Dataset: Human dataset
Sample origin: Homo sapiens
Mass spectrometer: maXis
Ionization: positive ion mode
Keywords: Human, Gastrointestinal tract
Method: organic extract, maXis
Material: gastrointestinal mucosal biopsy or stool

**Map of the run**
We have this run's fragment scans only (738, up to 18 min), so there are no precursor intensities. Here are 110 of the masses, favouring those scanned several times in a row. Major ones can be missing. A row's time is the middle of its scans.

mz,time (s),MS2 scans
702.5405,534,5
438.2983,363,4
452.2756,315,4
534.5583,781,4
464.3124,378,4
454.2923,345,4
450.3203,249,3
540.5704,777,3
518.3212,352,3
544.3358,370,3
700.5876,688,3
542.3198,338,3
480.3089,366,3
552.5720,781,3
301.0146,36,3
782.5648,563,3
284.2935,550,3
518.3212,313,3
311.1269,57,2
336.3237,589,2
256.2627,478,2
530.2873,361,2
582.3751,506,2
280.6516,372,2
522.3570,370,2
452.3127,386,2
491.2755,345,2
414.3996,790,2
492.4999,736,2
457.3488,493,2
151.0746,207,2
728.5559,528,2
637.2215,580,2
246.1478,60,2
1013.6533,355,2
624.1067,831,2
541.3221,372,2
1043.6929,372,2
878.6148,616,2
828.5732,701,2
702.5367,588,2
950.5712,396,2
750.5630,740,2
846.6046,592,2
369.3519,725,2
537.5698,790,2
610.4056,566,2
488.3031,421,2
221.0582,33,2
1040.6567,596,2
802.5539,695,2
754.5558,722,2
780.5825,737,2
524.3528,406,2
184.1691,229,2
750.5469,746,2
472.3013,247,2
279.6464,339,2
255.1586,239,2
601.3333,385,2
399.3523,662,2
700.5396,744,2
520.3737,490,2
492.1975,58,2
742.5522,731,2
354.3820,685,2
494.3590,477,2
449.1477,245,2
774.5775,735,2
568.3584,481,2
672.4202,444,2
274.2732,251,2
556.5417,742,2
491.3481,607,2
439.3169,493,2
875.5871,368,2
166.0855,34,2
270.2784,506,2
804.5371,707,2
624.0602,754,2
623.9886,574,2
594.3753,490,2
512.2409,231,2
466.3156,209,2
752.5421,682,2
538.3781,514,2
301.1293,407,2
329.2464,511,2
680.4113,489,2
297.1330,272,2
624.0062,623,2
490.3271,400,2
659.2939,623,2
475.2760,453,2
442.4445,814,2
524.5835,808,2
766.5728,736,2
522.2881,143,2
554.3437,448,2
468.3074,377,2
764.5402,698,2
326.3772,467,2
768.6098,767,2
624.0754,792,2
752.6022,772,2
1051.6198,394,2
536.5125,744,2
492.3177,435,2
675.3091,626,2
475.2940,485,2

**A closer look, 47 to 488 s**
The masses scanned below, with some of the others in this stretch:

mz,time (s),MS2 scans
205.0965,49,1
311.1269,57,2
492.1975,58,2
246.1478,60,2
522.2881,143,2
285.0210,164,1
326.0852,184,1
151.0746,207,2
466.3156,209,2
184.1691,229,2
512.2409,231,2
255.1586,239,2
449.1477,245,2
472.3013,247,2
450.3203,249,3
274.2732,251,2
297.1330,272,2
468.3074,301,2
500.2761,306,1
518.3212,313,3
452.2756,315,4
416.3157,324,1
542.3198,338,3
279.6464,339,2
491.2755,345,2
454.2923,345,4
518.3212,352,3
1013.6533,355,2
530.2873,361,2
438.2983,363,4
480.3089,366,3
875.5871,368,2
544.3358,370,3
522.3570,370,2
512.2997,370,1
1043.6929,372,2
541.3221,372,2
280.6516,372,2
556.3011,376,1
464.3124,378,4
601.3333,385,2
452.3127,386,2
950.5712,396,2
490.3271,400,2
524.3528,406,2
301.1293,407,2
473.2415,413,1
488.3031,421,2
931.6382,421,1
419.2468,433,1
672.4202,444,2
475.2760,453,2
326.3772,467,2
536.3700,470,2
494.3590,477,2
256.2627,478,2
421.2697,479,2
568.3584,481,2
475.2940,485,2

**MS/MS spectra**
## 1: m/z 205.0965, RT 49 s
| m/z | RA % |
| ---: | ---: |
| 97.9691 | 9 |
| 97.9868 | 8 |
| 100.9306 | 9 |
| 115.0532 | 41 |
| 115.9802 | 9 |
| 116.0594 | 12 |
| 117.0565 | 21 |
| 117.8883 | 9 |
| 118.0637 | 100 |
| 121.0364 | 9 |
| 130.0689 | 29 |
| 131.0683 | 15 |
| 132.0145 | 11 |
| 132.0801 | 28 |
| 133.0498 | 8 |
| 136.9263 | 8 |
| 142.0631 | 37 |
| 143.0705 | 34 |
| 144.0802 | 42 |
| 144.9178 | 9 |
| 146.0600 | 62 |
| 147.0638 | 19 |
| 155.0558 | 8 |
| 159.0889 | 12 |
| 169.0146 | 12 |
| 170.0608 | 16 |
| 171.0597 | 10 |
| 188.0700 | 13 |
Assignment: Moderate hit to Tryptophan, NC(Cc1c[nH]c2ccccc12)C(=O)O; C11H12N2O2 as [M+H]+. The formula is firmer than the structure.
Assigned peaks:
  m/z 115.0532 C9H7+ (loss of C2H6N2O2)
  m/z 118.0637 C8H8N+ (loss of C3H5NO2)
  m/z 132.0801 C9H10N+ (loss of C2H3NO2)
  m/z 142.0631 C10H8N+ (loss of CH5NO2)
  m/z 144.0802 C10H10N+ (loss of CH3NO2)
  m/z 146.0600 C9H8NO+ (loss of C2H5NO)
  m/z 170.0608 C11H8NO+ (loss of H2O + NH3)
  m/z 188.0700 C11H10NO2+ (loss of NH3)

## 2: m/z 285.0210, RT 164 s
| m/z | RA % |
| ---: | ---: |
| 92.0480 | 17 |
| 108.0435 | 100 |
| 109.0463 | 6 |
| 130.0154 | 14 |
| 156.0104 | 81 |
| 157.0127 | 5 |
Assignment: [M+H]+ of C10H9ClN4O2S: Sulfachloropyridazine, Nc1ccc(S(=O)(=O)Nc2ccc(Cl)nn2)cc1, or an isomer much like it. Confidence 0.94.
Assigned peaks:
  m/z 92.0480 C6H6N+
  m/z 108.0435 C6H6NO+
  m/z 130.0154 C4H5ClN3+
  m/z 156.0104 C6H6NO2S+
Structure candidates for C10H9ClN4O2S [M+H]+, most likely first:
  Sulfachloropyridazine, Nc1ccc(S(=O)(=O)Nc2ccc(Cl)nn2)cc1: 0.45
  Sulfaclozine, Nc1ccc(S(=O)(=O)Nc2cncc(Cl)n2)cc1: 0.04
  something else: 0.51

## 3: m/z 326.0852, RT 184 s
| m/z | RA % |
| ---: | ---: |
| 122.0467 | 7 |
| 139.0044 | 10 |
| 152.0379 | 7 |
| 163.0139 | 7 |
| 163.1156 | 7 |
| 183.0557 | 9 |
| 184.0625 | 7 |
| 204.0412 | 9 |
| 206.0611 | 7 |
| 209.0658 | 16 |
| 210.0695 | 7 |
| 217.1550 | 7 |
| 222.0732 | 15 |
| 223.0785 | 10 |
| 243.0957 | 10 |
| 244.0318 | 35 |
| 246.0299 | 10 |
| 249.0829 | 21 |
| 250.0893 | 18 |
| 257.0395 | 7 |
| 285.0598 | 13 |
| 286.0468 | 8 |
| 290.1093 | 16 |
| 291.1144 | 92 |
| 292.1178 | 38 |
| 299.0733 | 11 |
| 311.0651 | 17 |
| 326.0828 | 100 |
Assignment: [M+H]+ of C18H13ClFN3; best candidate, uncertain: Midazolam, Cc1ncc2n1-c1ccc(Cl)cc1C(c1ccccc1F)=NC2. Confidence 0.58.
Assigned peaks:
  m/z 139.0044 C6H4ClN2+
  m/z 244.0318 C14H8ClFN+ (loss of C4H6N2)
  m/z 249.0829 C16H10FN2+ (loss of C2H4ClN)
  m/z 285.0598 C16H11ClFN2+ (loss of C2H3N)
  m/z 290.1093 C18H13FN3+ (loss of HCl)
  m/z 299.0733 C17H13ClFN2+ (loss of HCN)
  m/z 326.0828 C18H14ClFN3+ (precursor)
Structure candidates for C18H13ClFN3 [M+H]+, most likely first:
  Midazolam, Cc1ncc2n1-c1ccc(Cl)cc1C(c1ccccc1F)=NC2: 0.58
  something else: 0.42

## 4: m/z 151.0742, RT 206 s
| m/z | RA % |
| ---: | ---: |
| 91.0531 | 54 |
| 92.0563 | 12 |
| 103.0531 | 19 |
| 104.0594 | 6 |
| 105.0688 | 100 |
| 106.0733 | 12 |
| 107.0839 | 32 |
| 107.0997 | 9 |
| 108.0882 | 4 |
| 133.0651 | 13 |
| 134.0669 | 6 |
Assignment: Ion C9H11O2+, likely [M+H]+ of C9H10O2; structure open. Confidence 0.98.
Assigned peaks:
  m/z 91.0531 C7H7+ (loss of C2H4O2)
  m/z 103.0531 C8H7+ (loss of CH4O2)
  m/z 105.0688 C8H9+ (loss of CH2O2)
  m/z 107.0839 C8H11+ (loss of CO2)
  m/z 133.0651 C9H9O+ (loss of H2O)
Structure candidates for C9H10O2 [M+H]+, most likely first:
  3,5-dimethylbenzoic acid, Cc1cc(C)cc(C(=O)O)c1: 0.12
  3,4-Dimethylbenzoic acid, Cc1ccc(C(=O)O)cc1C: 0.05
  2,4-dimethylbenzoic acid, Cc1ccc(C(=O)O)c(C)c1: 0.04
  something else: 0.79

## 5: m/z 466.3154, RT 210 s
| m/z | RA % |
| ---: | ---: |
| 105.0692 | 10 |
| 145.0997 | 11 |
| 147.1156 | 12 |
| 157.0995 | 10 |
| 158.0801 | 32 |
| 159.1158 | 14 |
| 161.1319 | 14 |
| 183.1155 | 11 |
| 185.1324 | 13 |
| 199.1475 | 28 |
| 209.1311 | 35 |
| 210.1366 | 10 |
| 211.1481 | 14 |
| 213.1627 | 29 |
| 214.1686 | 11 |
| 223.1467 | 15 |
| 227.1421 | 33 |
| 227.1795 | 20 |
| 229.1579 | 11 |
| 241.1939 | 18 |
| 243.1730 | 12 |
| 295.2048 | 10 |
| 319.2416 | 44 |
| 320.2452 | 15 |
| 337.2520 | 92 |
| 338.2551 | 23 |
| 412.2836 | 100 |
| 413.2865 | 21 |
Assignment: [M+H]+ of glycocholic acid (C26H43NO6); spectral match. CC(CCC(=O)NCC(=O)O)C1CCC2C3C(O)CC4CC(O)CCC4(C)C3CC(O)C12C.
Assigned peaks:
  m/z 105.0692 C8H9+
  m/z 145.0997 C11H13+
  m/z 147.1156 C11H15+
  m/z 157.0995 C12H13+
  m/z 158.0801 C7H12NO3+ from *C(C)CCC(=O)NCC(=O)O
  m/z 159.1158 C12H15+
  m/z 161.1319 C12H17+
  m/z 183.1155 C14H15+
  m/z 185.1324 C14H17+
  m/z 199.1475 C15H19+
  m/z 209.1311 C16H17+
  m/z 211.1481 C16H19+
  m/z 213.1627 C16H21+
  m/z 223.1467 C17H19+
  m/z 227.1421 C16H19O+
  m/z 227.1795 C17H23+
  m/z 229.1579 C16H21O+
  m/z 241.1939 C18H25+
  m/z 243.1730 C17H23O+
  m/z 319.2416 C24H31+
  m/z 337.2520 C24H33O+
  m/z 412.2836 C26H38NO3+ (loss of 3 H2O)

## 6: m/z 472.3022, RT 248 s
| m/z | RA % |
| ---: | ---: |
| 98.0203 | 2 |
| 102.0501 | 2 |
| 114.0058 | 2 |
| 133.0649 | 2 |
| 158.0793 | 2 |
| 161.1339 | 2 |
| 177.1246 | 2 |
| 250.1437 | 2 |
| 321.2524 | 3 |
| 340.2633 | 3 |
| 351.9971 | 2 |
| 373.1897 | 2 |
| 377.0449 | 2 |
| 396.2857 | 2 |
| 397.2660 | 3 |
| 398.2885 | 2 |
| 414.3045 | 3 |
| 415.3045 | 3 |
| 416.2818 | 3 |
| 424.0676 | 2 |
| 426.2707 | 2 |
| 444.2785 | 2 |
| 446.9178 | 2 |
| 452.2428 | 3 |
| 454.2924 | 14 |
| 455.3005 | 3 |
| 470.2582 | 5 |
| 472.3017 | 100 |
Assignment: Tentatively glycodeoxycholic acid, CC(CCC(=O)NCC(=O)O)C1CCC2C3CCC4CC(O)CCC4(C)C3CC(O)C12C or a related isomer (C26H43NO5, [M+Na]+). Confidence 0.58.
Assigned peaks:
  m/z 98.0203 C2H5NNaO2+
  m/z 133.0649 C9H9O+
  m/z 177.1246 C10H18NaO+
  m/z 250.1437 C14H20NO3+
  m/z 340.2633 C23H34NO+
  m/z 397.2660 C24H38NaO3+ (loss of C2H5NO2)
  m/z 416.2818 C25H38NO4+
  m/z 454.2924 C26H41NNaO4+ (loss of H2O)
  m/z 472.3017 C26H43NNaO5+ (precursor)
Structure candidates for C26H43NO5 [M+Na]+, most likely first:
  glycodeoxycholic acid, CC(CCC(=O)NCC(=O)O)C1CCC2C3CCC4CC(O)CCC4(C)C3CC(O)C12C: 0.28
  Glycohyodeoxycholic acid, CC(CCC(=O)NCC(=O)O)C1CCC2C3CC(O)C4CC(O)CCC4(C)C3CCC12C: 0.04
  something else: 0.68

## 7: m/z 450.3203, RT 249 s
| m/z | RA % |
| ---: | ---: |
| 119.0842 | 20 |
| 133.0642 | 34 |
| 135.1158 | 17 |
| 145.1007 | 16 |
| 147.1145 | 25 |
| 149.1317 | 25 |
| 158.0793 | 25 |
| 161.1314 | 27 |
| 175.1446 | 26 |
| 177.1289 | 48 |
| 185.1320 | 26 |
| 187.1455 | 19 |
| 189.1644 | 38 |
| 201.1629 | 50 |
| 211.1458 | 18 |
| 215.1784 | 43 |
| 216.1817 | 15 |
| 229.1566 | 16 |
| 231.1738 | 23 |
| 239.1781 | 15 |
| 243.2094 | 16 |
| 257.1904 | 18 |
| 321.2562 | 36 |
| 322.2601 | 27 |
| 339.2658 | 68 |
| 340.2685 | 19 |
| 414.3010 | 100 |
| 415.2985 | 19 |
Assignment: Comes out with scan 6, and the two masses fit one molecule, C26H43NO5, as [M+Na]+ there and [M+H]+ here. The ion is then C26H44NO5+.
Assigned peaks:
  m/z 119.0842 C9H11+
  m/z 133.0642 C9H9O+
  m/z 135.1158 C10H15+
  m/z 145.1007 C11H13+
  m/z 147.1145 C11H15+
  m/z 149.1317 C11H17+
  m/z 158.0793 C7H12NO3+
  m/z 161.1314 C12H17+
  m/z 185.1320 C14H17+
  m/z 187.1455 C14H19+
  m/z 189.1644 C14H21+
  m/z 201.1629 C15H21+
  m/z 211.1458 C16H19+
  m/z 215.1784 C16H23+
  m/z 229.1566 C16H21O+
  m/z 231.1738 C16H23O+
  m/z 239.1781 C18H23+
  m/z 243.2094 C18H27+
  m/z 257.1904 C18H25O+
  m/z 321.2562 C24H33+
  m/z 322.2601 C16H36NO5+
  m/z 339.2658 C24H35O+
  m/z 414.3010 C26H40NO3+ (loss of 2 H2O)

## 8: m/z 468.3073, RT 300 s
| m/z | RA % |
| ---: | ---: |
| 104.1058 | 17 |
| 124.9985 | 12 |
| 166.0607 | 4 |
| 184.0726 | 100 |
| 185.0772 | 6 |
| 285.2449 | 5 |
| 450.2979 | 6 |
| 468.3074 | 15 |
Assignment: LPC 14:0, C22H46NO7P, [M+H]+; lysophosphatidylcholine by its class-specific fragments.
Assigned peaks:
  m/z 104.1058 C5H14NO+
  m/z 124.9985 C2H6O4P+
  m/z 166.0607 C5H13NO3P+
  m/z 184.0726 C5H15NO4P+
  m/z 450.2979 C22H45NO6P+ (loss of H2O)
  m/z 468.3074 C22H47NO7P+ (precursor)

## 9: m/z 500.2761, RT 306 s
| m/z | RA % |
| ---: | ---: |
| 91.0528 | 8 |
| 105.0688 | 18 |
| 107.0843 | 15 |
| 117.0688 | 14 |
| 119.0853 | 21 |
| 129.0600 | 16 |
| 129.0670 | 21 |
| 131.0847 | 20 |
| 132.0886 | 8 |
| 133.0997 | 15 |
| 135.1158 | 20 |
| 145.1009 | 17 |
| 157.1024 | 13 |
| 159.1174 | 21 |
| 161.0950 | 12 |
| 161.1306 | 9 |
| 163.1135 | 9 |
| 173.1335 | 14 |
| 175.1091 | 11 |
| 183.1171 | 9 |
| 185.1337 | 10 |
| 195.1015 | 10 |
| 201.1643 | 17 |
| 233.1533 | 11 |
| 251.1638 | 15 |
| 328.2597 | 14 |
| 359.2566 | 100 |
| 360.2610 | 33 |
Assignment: Level 3: LPE 20:5 | C25H42NO7P | [M+H]+.
Assigned peaks:
  m/z 91.0528 C7H7+
  m/z 105.0688 C8H9+
  m/z 107.0843 C8H11+
  m/z 117.0688 C9H9+
  m/z 119.0853 C9H11+
  m/z 131.0847 C10H11+
  m/z 133.0997 C10H13+
  m/z 135.1158 C10H15+
  m/z 145.1009 C11H13+
  m/z 159.1174 C12H15+
  m/z 161.0950 C11H13O+
  m/z 161.1306 C12H17+
  m/z 173.1335 C13H17+
  m/z 183.1171 C14H15+
  m/z 195.1015 C11H15O3+
  m/z 201.1643 C15H21+
  m/z 233.1533 C15H21O2+
  m/z 251.1638 C15H23O3+
  m/z 359.2566 C23H35O3+

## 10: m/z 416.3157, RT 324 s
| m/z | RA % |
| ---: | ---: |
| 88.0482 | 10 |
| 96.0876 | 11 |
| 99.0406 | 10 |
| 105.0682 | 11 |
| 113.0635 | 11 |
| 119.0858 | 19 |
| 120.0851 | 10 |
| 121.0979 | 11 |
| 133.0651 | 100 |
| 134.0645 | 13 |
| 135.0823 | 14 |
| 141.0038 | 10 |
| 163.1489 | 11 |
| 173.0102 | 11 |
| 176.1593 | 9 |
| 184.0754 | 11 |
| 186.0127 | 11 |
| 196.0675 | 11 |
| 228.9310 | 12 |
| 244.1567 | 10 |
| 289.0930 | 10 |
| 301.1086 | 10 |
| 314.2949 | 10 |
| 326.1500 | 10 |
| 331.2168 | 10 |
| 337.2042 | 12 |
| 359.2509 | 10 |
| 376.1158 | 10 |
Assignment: Ion formula probably C26H42NO3+.

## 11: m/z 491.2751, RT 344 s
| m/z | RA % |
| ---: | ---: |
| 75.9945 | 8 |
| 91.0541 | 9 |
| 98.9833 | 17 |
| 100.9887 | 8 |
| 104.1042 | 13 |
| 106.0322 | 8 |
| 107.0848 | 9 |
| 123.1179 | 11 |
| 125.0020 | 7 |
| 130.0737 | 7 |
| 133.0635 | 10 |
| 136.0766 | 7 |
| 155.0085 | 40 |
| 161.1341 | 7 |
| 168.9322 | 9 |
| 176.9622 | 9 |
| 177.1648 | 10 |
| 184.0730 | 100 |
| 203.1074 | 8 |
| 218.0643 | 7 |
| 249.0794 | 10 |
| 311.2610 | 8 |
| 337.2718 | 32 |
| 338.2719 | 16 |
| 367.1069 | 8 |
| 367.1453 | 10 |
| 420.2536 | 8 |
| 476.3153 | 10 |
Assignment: Small ions: 123.1179 C9H15+, 91.0541 C7H7+.

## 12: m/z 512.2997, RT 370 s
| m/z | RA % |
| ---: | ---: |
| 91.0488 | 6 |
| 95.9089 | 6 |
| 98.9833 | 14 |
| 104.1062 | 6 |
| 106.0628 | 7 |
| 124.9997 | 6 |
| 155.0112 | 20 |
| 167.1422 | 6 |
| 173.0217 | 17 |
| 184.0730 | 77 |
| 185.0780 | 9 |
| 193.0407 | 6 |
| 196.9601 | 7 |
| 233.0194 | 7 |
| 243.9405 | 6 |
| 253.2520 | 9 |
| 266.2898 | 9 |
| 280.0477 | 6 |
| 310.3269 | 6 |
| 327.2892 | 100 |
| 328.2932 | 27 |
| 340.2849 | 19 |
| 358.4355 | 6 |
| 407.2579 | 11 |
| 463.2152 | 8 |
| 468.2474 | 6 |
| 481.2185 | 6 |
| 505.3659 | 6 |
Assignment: Tentatively the lipid LPS 17:0 (C23H46NO9P, [M+H]+). Confidence 0.56.
Assigned peaks:
  m/z 98.9833 H4O4P+
  m/z 104.1062 C5H14NO+
  m/z 124.9997 C2H6O4P+
  m/z 167.1422 C11H19O+
  m/z 184.0730 C5H15NO4P+
  m/z 233.0194 C8H10O6P+
  m/z 253.2520 C17H33O+
  m/z 327.2892 C20H39O3+
  m/z 340.2849 C20H38NO3+
  m/z 407.2579 C20H40O6P+

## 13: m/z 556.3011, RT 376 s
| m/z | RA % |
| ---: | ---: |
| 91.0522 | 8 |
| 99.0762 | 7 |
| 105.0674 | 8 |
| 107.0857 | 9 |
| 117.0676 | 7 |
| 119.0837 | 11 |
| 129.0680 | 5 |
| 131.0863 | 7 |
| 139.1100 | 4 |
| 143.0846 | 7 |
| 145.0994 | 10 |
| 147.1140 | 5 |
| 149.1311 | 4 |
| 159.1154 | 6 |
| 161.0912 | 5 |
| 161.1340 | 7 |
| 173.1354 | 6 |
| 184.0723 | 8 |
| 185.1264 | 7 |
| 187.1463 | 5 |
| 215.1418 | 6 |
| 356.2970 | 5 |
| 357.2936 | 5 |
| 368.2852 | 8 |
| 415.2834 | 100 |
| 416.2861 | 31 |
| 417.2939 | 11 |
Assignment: Ion formula C28H47NO8P+; adduct and structure open. Confidence 0.97. Likely class: Glycerophospholipids.
Assigned peaks:
  m/z 91.0522 C7H7+
  m/z 107.0857 C8H11+
  m/z 119.0837 C9H11+
  m/z 129.0680 C10H9+
  m/z 131.0863 C10H11+
  m/z 139.1100 C9H15O+
  m/z 143.0846 C11H11+
  m/z 145.0994 C11H13+
  m/z 149.1311 C11H17+
  m/z 159.1154 C12H15+
  m/z 184.0723 C5H15NO4P+
  m/z 187.1463 C14H19+
  m/z 215.1418 C15H19O+
  m/z 415.2834 C26H39O4+

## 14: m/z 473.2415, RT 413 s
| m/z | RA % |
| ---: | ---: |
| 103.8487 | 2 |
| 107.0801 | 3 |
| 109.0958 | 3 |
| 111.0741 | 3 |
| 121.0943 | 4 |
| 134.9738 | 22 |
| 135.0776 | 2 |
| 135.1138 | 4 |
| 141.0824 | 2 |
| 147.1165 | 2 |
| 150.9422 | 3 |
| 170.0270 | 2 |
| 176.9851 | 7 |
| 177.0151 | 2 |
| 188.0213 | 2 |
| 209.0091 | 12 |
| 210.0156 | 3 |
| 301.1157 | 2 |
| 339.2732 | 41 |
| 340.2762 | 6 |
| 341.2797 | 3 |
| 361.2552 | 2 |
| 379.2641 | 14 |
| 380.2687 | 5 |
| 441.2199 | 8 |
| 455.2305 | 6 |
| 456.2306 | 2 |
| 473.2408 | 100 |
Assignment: Precursor loses H2O to 455.2305. Small ions: 147.1165 C11H15+, 107.0801 C3H11N2O2+.

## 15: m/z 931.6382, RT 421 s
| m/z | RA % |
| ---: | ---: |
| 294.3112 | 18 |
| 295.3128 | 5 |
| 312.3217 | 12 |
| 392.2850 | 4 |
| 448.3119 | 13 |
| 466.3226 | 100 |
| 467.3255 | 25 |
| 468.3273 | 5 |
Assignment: Ion formula C46H97N2O12P2+; adduct and structure open. Confidence 0.93.
Assigned peaks:
  m/z 294.3112 C20H40N+
  m/z 312.3217 C20H42NO+

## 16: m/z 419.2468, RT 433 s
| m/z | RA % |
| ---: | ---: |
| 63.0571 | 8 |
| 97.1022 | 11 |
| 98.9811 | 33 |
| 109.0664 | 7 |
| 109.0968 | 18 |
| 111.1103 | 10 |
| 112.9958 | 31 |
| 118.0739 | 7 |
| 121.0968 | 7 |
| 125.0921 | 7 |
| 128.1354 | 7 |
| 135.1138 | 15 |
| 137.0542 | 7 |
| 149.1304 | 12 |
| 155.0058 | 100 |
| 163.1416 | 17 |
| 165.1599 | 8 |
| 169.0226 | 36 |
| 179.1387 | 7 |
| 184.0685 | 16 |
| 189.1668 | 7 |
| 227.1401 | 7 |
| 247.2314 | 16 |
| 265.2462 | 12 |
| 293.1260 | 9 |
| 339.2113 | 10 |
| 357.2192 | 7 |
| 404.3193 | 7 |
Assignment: Small ions: 169.0226 C6H5N2O4+, 97.1022 C7H13+.

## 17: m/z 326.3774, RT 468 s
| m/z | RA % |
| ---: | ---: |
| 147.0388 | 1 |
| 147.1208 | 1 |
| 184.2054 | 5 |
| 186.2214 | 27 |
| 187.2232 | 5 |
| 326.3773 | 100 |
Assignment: Tentatively Didecyl-dimethylammonium, CCCCCCCCCC[N+](C)(C)CCCCCCCCCC or a related isomer (C22H48N, [M]+). Confidence 0.58.
Assigned peaks:
  m/z 184.2054 C12H26N+
  m/z 186.2214 C12H28N+
  m/z 326.3773 C22H48N+ (precursor)

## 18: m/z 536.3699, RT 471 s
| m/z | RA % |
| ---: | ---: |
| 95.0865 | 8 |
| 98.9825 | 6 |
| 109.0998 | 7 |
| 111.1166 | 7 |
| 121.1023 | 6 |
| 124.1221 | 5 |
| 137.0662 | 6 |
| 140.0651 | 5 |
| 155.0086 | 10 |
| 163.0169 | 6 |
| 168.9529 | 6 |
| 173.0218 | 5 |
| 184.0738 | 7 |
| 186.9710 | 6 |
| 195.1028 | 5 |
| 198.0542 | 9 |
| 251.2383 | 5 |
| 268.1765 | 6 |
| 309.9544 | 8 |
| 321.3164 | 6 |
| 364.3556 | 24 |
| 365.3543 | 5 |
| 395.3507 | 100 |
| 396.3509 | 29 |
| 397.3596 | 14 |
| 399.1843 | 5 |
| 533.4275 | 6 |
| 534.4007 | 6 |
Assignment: Ion formula C27H55NO7P+; adduct and structure open. Confidence 0.99.
Assigned peaks:
  m/z 95.0865 C7H11+
  m/z 98.9825 H4O4P+
  m/z 109.0998 C8H13+
  m/z 111.1166 C8H15+
  m/z 155.0086 C3H8O5P+
  m/z 168.9529 C2H2O7P+
  m/z 251.2383 C17H31O+
  m/z 321.3164 C22H41O+
  m/z 364.3556 C24H46NO+
  m/z 395.3507 C25H47O3+

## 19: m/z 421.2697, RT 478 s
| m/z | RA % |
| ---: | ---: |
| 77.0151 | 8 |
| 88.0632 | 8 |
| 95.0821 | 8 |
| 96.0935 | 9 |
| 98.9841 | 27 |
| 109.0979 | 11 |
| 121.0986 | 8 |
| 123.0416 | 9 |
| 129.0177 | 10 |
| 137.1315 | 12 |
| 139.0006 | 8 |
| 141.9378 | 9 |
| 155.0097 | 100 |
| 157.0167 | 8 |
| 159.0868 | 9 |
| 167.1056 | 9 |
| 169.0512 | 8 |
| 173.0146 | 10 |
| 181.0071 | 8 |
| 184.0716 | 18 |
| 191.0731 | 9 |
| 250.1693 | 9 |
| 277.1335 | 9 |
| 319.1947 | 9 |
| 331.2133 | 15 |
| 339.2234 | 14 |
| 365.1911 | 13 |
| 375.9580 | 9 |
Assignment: Ion formula probably C21H42O6P+. This scan alone may not settle the call. Confidence 0.74.
Assigned peaks:
  m/z 98.9841 H4O4P+
  m/z 137.1315 C10H17+
  m/z 155.0097 C3H8O5P+
  m/z 167.1056 C10H15O2+
Structure candidates for C21H41O6P [M+H]+, most likely first:
  CCCCCCCC=CCCCCCCCCC1OCC(COP(=O)(O)O)O1: 0.10
  CCCCCCCCC=CCCCCCCCC1OCC(COP(=O)(O)O)O1: 0.07
  CPA(18:0/0:0), CCCCCCCCCCCCCCCCCC(=O)OCC1COP(=O)(O)O1: 0.05
  something else: 0.78

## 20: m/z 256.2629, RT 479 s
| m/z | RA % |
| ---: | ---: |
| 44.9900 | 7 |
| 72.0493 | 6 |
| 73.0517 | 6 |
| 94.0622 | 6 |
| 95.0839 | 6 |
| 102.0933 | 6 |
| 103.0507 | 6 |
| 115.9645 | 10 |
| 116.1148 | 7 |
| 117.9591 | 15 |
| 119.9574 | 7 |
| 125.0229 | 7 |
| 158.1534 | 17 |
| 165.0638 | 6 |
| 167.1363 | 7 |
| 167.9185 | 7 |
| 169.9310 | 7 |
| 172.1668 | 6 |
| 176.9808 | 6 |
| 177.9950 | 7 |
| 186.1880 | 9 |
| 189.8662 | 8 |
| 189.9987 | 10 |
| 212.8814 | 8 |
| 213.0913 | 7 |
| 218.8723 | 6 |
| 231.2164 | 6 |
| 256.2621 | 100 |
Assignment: Ion formula probably C16H34NO+. This scan alone may not settle the call.

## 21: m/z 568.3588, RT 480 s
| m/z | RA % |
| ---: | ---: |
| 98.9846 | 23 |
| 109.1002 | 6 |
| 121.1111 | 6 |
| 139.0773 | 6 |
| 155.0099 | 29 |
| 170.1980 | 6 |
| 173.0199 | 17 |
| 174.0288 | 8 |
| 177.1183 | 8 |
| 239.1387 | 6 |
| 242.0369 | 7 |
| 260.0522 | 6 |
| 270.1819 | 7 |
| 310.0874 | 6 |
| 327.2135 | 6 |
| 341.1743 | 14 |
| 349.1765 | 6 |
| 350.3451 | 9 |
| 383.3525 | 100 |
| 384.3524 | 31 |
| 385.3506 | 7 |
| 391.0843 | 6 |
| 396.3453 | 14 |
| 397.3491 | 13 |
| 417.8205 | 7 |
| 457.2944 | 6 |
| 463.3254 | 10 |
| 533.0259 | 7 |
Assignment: Tentatively the lipid LPS 21:0 (C27H54NO9P, [M+H]+). Confidence 0.67.
Assigned peaks:
  m/z 98.9846 H4O4P+
  m/z 109.1002 C8H13+
  m/z 155.0099 C3H8O5P+
  m/z 173.0199 C3H10O6P+
  m/z 239.1387 C10H24O4P+
  m/z 327.2135 C18H31O5+
  m/z 341.1743 C14H30O7P+
  m/z 349.1765 C16H30O6P+
  m/z 383.3525 C24H47O3+
  m/z 396.3453 C24H46NO3+

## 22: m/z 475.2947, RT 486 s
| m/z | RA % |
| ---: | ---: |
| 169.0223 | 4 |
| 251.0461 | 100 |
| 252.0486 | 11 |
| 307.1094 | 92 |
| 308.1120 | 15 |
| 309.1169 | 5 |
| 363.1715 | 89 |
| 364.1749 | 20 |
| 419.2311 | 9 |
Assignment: [M+H]+ of C28H43O4P; best candidate, uncertain: bis(2,4-ditert-butylphenyl) hydrogen phosphate, CC(C)(C)c1ccc(OP(=O)(O)Oc2ccc(C(C)(C)C)cc2C(C)(C)C)c(C(C)(C)C)c1. Confidence 0.56.
Assigned peaks:
  m/z 307.1094 C16H20O4P+
  m/z 363.1715 C20H28O4P+
  m/z 419.2311 C24H36O4P+ (loss of C4H8)
Structure candidates for C28H43O4P [M+H]+, most likely first:
  bis(2,4-ditert-butylphenyl) hydrogen phosphate, CC(C)(C)c1ccc(OP(=O)(O)Oc2ccc(C(C)(C)C)cc2C(C)(C)C)c(C(C)(C)C)c1: 0.56
  something else: 0.44

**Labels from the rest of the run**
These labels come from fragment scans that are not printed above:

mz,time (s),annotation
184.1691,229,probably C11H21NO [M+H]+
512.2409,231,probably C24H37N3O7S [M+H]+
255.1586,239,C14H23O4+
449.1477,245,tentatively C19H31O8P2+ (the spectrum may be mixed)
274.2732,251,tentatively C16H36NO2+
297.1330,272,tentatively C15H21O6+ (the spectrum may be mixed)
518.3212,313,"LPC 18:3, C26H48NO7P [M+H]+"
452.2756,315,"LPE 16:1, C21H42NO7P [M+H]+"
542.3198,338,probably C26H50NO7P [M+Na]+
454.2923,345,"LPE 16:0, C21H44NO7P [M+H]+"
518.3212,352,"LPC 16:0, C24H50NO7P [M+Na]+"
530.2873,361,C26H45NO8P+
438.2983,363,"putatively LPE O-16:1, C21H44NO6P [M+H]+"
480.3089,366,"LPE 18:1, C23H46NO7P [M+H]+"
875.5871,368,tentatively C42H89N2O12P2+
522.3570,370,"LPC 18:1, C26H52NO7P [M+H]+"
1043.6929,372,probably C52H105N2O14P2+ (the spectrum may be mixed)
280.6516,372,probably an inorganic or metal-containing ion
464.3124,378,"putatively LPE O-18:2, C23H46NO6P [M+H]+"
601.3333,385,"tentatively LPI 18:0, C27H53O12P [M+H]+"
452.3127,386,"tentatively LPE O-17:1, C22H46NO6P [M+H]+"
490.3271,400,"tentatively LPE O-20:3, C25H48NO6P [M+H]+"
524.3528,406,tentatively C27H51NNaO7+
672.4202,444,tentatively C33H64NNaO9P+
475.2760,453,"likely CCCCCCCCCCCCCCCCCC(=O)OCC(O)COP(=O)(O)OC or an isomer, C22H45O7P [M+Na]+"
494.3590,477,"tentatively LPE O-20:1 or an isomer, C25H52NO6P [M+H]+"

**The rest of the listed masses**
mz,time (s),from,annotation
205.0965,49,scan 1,"tentatively Tryptophan or an isomer, C11H12N2O2 [M+H]+"
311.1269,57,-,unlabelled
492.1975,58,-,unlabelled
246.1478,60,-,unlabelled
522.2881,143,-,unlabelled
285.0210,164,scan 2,"Sulfachloropyridazine or an isomer, C10H9ClN4O2S [M+H]+, often an added standard"
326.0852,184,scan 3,"tentatively Midazolam, C18H13ClFN3 [M+H]+"
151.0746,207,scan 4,probably C9H10O2 [M+H]+
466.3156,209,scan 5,"putatively glycocholic acid, C26H43NO6 [M+H]+"
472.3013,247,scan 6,"tentatively glycodeoxycholic acid or an isomer, C26H43NO5 [M+Na]+"
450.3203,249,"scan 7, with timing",probably [M+H]+ of the molecule that gives 472.3013 (tentatively glycodeoxycholic acid or an isomer)
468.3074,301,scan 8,"LPC 14:0, C22H46NO7P [M+H]+"
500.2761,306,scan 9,"LPE 20:5, C25H42NO7P [M+H]+"
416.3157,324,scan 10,tentatively C26H42NO3+
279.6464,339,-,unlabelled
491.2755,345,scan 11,unlabelled
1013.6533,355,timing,probably [2M+Na]+ of the molecule that gives 518.3212 (LPC 16:0)
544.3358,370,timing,probably [M+Na]+ of the molecule that gives 522.3570 (LPC 18:1)
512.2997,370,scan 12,"tentatively LPS 17:0, C23H46NO9P [M+H]+"
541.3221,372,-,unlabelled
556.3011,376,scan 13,C28H47NO8P+
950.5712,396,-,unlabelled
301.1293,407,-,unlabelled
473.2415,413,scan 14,unlabelled
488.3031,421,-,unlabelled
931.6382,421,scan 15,C46H97N2O12P2+
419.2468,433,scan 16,unlabelled
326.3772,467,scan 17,"tentatively Didecyl-dimethylammonium or an isomer, C22H48N [M]+, usually a lab contaminant"
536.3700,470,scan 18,C27H55NO7P+
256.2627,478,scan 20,tentatively C16H34NO+
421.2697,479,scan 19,tentatively C21H42O6P+
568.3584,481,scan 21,"tentatively LPS 21:0, C27H54NO9P [M+H]+"
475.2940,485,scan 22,"tentatively bis(2,4-ditert-butylphenyl) hydrogen phosphate, C28H43O4P [M+H]+, usually a lab contaminant"

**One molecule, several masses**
- At 247 s, 2 masses probably come from one molecule, tentatively glycodeoxycholic acid or an isomer (C26H43NO5): 472.3013 [M+Na]+ and 450.3203 [M+H]+.
- At 352 s, 2 masses probably come from one molecule, LPC 16:0 (C24H50NO7P): 518.3212 [M+Na]+ and 1013.6533 [2M+Na]+.
- At 370 s, 2 masses probably come from one molecule, LPC 18:1 (C26H52NO7P): 522.3570 [M+H]+ and 544.3358 [M+Na]+.